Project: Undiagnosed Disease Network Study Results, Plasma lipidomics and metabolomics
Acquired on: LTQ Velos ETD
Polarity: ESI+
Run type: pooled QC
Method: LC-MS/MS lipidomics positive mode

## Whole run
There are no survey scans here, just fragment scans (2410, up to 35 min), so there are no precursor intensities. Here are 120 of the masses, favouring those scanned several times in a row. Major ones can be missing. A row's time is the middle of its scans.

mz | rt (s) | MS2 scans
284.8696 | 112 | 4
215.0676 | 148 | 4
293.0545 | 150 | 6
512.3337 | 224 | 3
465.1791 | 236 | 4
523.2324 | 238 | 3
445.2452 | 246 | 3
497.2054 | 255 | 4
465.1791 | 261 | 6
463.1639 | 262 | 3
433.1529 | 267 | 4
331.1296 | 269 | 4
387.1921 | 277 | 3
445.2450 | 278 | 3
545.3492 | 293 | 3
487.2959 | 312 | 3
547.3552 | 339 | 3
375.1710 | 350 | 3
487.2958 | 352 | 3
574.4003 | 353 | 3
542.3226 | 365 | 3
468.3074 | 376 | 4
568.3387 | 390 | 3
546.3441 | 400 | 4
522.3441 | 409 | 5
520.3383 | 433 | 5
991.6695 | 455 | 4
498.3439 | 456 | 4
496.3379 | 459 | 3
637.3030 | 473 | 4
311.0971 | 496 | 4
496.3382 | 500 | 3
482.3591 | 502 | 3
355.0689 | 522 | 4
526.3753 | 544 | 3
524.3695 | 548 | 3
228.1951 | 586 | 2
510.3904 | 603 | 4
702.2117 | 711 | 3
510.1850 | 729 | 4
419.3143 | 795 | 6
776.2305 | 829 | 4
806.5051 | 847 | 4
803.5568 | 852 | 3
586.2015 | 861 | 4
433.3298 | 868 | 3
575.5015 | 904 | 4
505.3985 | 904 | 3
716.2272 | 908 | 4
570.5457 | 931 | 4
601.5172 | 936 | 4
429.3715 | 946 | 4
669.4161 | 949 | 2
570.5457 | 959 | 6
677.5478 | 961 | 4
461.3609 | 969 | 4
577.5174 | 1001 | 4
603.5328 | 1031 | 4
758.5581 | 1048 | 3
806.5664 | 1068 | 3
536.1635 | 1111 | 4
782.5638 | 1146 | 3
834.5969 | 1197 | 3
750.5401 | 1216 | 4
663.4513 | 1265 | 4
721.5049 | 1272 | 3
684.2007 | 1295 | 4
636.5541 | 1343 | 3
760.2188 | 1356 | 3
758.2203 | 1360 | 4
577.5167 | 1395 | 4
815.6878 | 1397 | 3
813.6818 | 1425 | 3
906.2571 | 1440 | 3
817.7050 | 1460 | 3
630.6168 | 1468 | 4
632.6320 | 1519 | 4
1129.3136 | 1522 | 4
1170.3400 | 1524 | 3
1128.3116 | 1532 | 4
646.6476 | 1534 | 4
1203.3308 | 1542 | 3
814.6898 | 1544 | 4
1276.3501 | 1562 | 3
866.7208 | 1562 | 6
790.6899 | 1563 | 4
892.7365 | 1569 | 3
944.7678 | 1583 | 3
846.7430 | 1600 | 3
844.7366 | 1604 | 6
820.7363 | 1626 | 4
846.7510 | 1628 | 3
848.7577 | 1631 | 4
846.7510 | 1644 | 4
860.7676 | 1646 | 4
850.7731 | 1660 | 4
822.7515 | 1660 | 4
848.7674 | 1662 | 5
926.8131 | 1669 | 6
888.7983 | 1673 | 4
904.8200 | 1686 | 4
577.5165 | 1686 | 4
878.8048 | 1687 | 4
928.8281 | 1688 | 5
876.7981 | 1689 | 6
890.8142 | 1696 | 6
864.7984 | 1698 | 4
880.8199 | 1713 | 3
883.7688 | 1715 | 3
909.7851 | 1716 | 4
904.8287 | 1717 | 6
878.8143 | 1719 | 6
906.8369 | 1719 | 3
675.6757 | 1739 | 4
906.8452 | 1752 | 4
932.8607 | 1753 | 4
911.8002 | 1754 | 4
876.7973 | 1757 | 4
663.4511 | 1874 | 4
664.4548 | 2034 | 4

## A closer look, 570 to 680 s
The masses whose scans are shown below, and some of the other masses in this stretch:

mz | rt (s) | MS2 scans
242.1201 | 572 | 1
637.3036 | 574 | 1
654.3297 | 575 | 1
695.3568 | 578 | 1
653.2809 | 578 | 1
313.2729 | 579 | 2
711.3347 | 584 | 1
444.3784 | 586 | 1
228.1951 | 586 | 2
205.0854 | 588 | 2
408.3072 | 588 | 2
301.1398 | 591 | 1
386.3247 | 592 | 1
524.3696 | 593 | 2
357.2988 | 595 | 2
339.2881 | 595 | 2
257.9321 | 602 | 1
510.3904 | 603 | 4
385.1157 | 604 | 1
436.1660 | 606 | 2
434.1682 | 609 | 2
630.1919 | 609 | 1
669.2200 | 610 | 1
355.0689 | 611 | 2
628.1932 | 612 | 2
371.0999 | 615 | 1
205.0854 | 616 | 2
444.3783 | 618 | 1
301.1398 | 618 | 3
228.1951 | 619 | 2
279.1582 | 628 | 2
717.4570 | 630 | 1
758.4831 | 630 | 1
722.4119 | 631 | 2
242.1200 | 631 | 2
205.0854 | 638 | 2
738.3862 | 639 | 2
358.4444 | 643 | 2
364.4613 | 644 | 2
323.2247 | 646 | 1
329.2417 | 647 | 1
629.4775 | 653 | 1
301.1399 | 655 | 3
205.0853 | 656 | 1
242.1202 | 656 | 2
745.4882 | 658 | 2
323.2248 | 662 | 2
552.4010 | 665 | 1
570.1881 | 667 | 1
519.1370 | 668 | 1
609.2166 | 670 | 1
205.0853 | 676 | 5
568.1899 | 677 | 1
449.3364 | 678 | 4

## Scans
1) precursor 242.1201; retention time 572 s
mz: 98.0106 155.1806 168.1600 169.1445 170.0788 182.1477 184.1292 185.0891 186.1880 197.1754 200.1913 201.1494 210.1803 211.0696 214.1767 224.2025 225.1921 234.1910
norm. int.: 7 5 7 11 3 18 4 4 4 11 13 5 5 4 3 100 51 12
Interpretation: Best ion formula, uncertain: C12H20NO2S+. A better scan would help confirm this. Much of the strong signal is not assigned to this ion.

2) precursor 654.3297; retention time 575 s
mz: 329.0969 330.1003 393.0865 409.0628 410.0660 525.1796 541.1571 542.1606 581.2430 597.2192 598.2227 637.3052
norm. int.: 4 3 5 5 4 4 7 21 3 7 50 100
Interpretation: Best ion formula, uncertain: C33H54NO8P2+. The call may need more than this one scan. Confidence 0.66.
Chance of each structure for C33H50O8P2 [M+NH4]+:
CC(C)(C)c1ccc(OP2(=O)OCC3(CO2)COP(=O)(Oc2ccc(C(C)(C)C)cc2C(C)(C)C)OC3)c(C(C)(C)C)c1, p=0.34
something else, p=0.66
Peak assignments:
637.3052: C33H51O8P2+ loss of NH3
393.0865: C15H23O8P2+

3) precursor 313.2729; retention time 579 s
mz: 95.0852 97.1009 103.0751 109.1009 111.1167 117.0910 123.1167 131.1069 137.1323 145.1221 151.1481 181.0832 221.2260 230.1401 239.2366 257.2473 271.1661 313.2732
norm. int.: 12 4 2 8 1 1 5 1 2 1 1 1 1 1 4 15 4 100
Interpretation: Likely the lipid MG 16:0 (C19H38O4, [M+H-H2O]+). Confidence 0.73.
Peak assignments:
313.2732: precursor
257.2473: C16H33O2+ loss of C3H4O
239.2366: C16H31O+ loss of C3H6O2
221.2260: C16H29+ loss of C3H8O3
151.1481: C11H19+
145.1221: C8H17O2+
137.1323: C10H17+
131.1069: C7H15O2+
123.1167: C9H15+
117.0910: C6H13O2+
111.1167: C8H15+
109.1009: C8H13+
103.0751: C5H11O2+
97.1009: C7H13+
95.0852: C7H11+

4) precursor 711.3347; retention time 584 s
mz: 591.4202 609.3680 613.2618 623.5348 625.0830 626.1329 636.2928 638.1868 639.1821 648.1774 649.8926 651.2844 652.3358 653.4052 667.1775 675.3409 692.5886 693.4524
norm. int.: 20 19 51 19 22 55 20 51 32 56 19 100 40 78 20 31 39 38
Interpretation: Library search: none. No formula scored well.

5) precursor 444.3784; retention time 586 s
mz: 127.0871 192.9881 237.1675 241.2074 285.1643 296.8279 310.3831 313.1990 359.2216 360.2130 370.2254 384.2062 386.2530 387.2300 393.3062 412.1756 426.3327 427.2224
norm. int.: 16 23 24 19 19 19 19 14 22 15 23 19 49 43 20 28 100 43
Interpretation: Reads as siloxane background ion. A better scan would help confirm this. Confidence 0.93.

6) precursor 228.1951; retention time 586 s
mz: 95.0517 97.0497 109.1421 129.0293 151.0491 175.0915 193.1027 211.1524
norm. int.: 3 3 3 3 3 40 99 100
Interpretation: Best ion formula, uncertain: C13H26NO2+. A better scan would help confirm this. Much of the strong signal is not assigned to this ion.

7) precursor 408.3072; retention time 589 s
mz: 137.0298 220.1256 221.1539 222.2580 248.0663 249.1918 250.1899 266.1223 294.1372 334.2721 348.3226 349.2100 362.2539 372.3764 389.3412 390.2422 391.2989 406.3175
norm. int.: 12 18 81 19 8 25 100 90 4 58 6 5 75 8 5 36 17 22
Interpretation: Best ion formula, uncertain: C22H43NNaO4+. Another ion of the same compound would help confirm this.

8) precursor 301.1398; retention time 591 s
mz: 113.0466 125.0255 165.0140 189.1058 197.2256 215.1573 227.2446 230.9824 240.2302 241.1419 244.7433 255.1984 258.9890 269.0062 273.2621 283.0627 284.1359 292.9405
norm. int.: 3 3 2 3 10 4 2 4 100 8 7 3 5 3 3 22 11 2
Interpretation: Best ion formula, uncertain: C16H22NaO4+.

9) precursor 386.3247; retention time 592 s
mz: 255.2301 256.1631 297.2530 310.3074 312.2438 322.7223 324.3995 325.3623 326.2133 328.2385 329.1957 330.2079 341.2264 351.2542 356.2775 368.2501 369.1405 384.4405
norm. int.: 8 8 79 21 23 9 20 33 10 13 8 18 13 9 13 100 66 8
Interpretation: Best ion formula, uncertain: C22H44NO4+.

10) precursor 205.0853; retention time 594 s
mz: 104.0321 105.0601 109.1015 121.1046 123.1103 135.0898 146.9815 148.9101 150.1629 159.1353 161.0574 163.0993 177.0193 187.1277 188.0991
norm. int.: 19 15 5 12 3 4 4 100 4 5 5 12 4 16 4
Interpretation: The ion is C12H13O3+. A better scan would help confirm this. Much of the strong signal is not assigned to this ion.

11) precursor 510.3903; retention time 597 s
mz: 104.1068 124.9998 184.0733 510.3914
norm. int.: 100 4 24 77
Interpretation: Likely the lipid LPC O-18:0 (C26H56NO6P, [M+H]+). Confidence 0.76.
Peak assignments:
510.3914: precursor
184.0733: C5H15NO4P+
104.1068: C5H14NO+

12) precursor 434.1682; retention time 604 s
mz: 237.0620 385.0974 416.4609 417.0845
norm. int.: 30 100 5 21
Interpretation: Best ion formula, uncertain: C22H26F2N3O2S+. A better scan would help confirm this. Much of the strong signal is not assigned to this ion.

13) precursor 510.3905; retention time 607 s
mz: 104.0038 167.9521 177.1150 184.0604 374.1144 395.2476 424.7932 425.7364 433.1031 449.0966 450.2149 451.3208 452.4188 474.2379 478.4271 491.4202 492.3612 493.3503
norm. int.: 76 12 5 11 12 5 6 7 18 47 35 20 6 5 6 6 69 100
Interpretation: Best ion formula, uncertain: C26H57NO6P+.

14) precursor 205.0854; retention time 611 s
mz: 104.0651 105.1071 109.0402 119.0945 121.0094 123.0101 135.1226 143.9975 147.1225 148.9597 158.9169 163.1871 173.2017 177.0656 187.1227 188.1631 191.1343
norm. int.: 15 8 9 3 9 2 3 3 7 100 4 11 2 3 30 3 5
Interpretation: Best ion formula, uncertain: C12H13O3+. A better scan would help confirm this. Much of the strong signal is not assigned to this ion.

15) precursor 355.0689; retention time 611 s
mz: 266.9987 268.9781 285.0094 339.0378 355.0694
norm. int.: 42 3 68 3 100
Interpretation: Reads as siloxane background ion. Confidence 0.95.

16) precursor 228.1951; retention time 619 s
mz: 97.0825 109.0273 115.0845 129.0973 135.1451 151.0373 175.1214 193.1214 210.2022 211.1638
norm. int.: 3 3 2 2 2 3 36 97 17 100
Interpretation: The ion is C13H26NO2+. A better scan would help confirm this. Much of the strong signal is not assigned to this ion.

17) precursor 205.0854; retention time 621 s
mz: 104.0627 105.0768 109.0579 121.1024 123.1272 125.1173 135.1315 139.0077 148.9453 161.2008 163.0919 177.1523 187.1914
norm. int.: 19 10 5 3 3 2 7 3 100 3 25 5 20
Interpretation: Best ion formula, uncertain: C12H13O3+. A better scan would help confirm this. Much of the strong signal is not assigned to this ion.

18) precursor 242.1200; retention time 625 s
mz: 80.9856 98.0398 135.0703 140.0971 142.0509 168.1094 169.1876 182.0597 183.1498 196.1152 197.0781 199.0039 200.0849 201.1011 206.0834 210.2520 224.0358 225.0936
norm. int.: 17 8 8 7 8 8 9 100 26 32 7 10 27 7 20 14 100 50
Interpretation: Best ion formula, uncertain: C12H20NO2S+. A better scan would help confirm this. Much of the strong signal is not assigned to this ion.

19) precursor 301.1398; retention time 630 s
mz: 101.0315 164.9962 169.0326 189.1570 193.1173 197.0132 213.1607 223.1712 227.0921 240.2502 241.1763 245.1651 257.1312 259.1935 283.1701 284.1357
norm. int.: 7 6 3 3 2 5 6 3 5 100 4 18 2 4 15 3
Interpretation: The ion is C16H22NaO4+. Another ion of the same compound would help confirm this.

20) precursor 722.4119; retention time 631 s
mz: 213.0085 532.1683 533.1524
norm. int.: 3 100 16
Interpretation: Best ion formula, uncertain: C42H57N3NaO6+. A better scan would help confirm this. Much of the strong signal is not assigned to this ion.

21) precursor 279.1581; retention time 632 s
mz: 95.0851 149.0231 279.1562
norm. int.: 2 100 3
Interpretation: [M+H]+ of C16H22O4; a weak lead is Dibutyl phthalate, CCCCOC(=O)c1ccccc1C(=O)OCCCC or something close to it. Confidence 0.52. Class: Benzene and substituted derivatives.
Peak assignments:
279.1562: precursor
149.0231: C8H5O3+

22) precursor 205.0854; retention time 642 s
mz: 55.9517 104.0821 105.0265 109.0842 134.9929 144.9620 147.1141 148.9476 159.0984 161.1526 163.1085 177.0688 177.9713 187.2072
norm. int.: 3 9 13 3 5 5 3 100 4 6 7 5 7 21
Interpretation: Best ion formula, uncertain: C12H13O3+. A better scan would help confirm this. Much of the strong signal is not assigned to this ion.

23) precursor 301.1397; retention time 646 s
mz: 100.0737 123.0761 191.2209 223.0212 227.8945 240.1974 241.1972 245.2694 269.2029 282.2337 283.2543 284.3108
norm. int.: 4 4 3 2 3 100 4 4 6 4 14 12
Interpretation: Best ion formula, uncertain: C16H22NaO4+. A better scan would help confirm this.

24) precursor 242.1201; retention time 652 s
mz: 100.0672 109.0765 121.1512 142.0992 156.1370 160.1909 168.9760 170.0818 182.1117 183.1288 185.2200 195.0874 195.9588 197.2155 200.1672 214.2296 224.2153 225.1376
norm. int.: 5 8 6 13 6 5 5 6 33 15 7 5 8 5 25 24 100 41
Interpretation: Best ion formula, uncertain: C12H20NO2S+. A better scan would help confirm this. Much of the strong signal is not assigned to this ion.

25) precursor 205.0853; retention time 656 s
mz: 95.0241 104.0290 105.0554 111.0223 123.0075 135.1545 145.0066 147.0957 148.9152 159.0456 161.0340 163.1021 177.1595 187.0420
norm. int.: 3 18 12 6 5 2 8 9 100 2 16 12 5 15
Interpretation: Best ion formula, uncertain: C12H13O3+. A better scan would help confirm this. Much of the strong signal is not assigned to this ion.

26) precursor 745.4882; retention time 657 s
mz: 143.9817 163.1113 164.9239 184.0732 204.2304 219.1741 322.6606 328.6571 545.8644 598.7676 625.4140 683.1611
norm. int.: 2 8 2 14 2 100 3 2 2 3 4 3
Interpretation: Best ion formula, uncertain: C44H65N4O6+. Another ion of the same compound would help confirm this. Confidence 0.68.
Peak assignments:
219.1741: C15H23O+
163.1113: C11H15O+

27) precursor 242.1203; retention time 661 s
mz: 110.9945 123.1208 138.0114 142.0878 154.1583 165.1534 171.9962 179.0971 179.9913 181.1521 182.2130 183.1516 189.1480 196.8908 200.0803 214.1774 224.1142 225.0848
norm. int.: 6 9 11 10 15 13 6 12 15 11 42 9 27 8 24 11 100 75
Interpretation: Best ion formula, uncertain: C12H20NO2S+. A better scan would help confirm this. Much of the strong signal is not assigned to this ion.

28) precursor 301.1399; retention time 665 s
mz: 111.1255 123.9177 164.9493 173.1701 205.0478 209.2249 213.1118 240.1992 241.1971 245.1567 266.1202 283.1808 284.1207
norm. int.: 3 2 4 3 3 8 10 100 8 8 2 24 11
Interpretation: Best ion formula, uncertain: C16H22NaO4+. A better scan would help confirm this.

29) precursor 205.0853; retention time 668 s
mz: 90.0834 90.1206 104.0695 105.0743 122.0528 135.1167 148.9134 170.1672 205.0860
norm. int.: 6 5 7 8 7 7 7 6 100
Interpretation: The ion is C12H13O3+. A better scan would help confirm this.

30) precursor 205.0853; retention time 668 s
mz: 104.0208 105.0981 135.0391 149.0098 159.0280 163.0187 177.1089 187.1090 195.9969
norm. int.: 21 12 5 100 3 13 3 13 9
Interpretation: Best ion formula, uncertain: C12H13O3+. A better scan would help confirm this. Much of the strong signal is not assigned to this ion.

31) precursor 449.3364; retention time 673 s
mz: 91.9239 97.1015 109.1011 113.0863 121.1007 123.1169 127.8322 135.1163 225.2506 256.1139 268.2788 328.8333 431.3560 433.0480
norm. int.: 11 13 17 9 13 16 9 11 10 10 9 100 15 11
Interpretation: Best ion formula, uncertain: C26H45N2O4+. A better scan would help confirm this.

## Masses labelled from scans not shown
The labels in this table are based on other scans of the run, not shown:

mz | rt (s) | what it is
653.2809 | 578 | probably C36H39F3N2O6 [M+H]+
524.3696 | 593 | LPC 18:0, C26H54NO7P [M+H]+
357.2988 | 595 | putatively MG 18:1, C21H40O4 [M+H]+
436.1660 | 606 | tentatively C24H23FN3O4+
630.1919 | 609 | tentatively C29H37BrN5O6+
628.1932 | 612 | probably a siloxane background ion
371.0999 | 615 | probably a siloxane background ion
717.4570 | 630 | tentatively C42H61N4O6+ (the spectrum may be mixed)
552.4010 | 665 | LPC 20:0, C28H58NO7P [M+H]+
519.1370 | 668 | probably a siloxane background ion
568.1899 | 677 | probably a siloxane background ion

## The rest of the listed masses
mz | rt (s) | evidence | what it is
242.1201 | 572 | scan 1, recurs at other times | tentatively C12H20NO2S+ (the spectrum may be mixed) (perhaps background, or a peak's tail)
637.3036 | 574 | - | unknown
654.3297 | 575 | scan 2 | tentatively C33H54NO8P2+
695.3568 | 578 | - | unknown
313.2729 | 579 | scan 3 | likely MG 16:0, C19H38O4 [M+H-H2O]+
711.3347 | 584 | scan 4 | unknown
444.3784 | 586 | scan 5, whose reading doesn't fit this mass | unknown
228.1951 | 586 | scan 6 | tentatively C13H26NO2+ (the spectrum may be mixed)
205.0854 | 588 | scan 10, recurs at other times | probably C12H13O3+ (the spectrum may be mixed) (perhaps background, or a peak's tail)
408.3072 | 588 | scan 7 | tentatively C22H43NNaO4+
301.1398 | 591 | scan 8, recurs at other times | tentatively C16H22NaO4+ (perhaps background, or a peak's tail)
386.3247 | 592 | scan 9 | tentatively C22H44NO4+
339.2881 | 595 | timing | probably [M+H-H2O]+ of the molecule that gives 357.2988 (putatively MG 18:1)
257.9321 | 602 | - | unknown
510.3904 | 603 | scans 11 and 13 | likely LPC O-18:0, C26H56NO6P [M+H]+
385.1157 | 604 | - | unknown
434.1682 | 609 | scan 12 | tentatively C22H26F2N3O2S+ (the spectrum may be mixed)
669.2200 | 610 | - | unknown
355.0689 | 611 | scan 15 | probably a siloxane background ion
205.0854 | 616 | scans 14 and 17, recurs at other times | tentatively C12H13O3+ (the spectrum may be mixed) (perhaps background, or a peak's tail)
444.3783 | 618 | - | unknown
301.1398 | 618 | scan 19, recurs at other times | probably C16H22NaO4+ (perhaps background, or a peak's tail)
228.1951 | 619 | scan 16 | probably C13H26NO2+ (the spectrum may be mixed)
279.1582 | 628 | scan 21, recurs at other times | tentatively Dibutyl phthalate or an isomer, C16H22O4 [M+H]+, usually a lab contaminant (perhaps background, or a peak's tail)
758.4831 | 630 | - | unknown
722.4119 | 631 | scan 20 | tentatively C42H57N3NaO6+ (the spectrum may be mixed)
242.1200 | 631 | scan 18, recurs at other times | tentatively C12H20NO2S+ (the spectrum may be mixed) (perhaps background, or a peak's tail)
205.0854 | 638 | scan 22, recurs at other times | tentatively C12H13O3+ (the spectrum may be mixed) (perhaps background, or a peak's tail)
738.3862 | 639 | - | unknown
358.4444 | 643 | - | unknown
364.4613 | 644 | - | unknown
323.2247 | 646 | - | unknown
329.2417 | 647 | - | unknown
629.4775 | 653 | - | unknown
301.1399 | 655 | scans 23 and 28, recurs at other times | tentatively C16H22NaO4+ (perhaps background, or a peak's tail)
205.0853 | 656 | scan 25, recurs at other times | tentatively C12H13O3+ (the spectrum may be mixed) (perhaps background, or a peak's tail)
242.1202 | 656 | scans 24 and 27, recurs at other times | tentatively C12H20NO2S+ (the spectrum may be mixed) (perhaps background, or a peak's tail)
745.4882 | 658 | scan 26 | tentatively C44H65N4O6+
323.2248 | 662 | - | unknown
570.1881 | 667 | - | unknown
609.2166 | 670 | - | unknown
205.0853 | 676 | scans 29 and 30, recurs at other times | probably C12H13O3+ (perhaps background, or a peak's tail)
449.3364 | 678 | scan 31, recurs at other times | tentatively C26H45N2O4+ (perhaps background, or a peak's tail)

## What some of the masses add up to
- At 595 s, 2 masses probably come from one molecule, putatively MG 18:1 (C21H40O4): 357.2988 [M+H]+ and 339.2881 [M+H-H2O]+.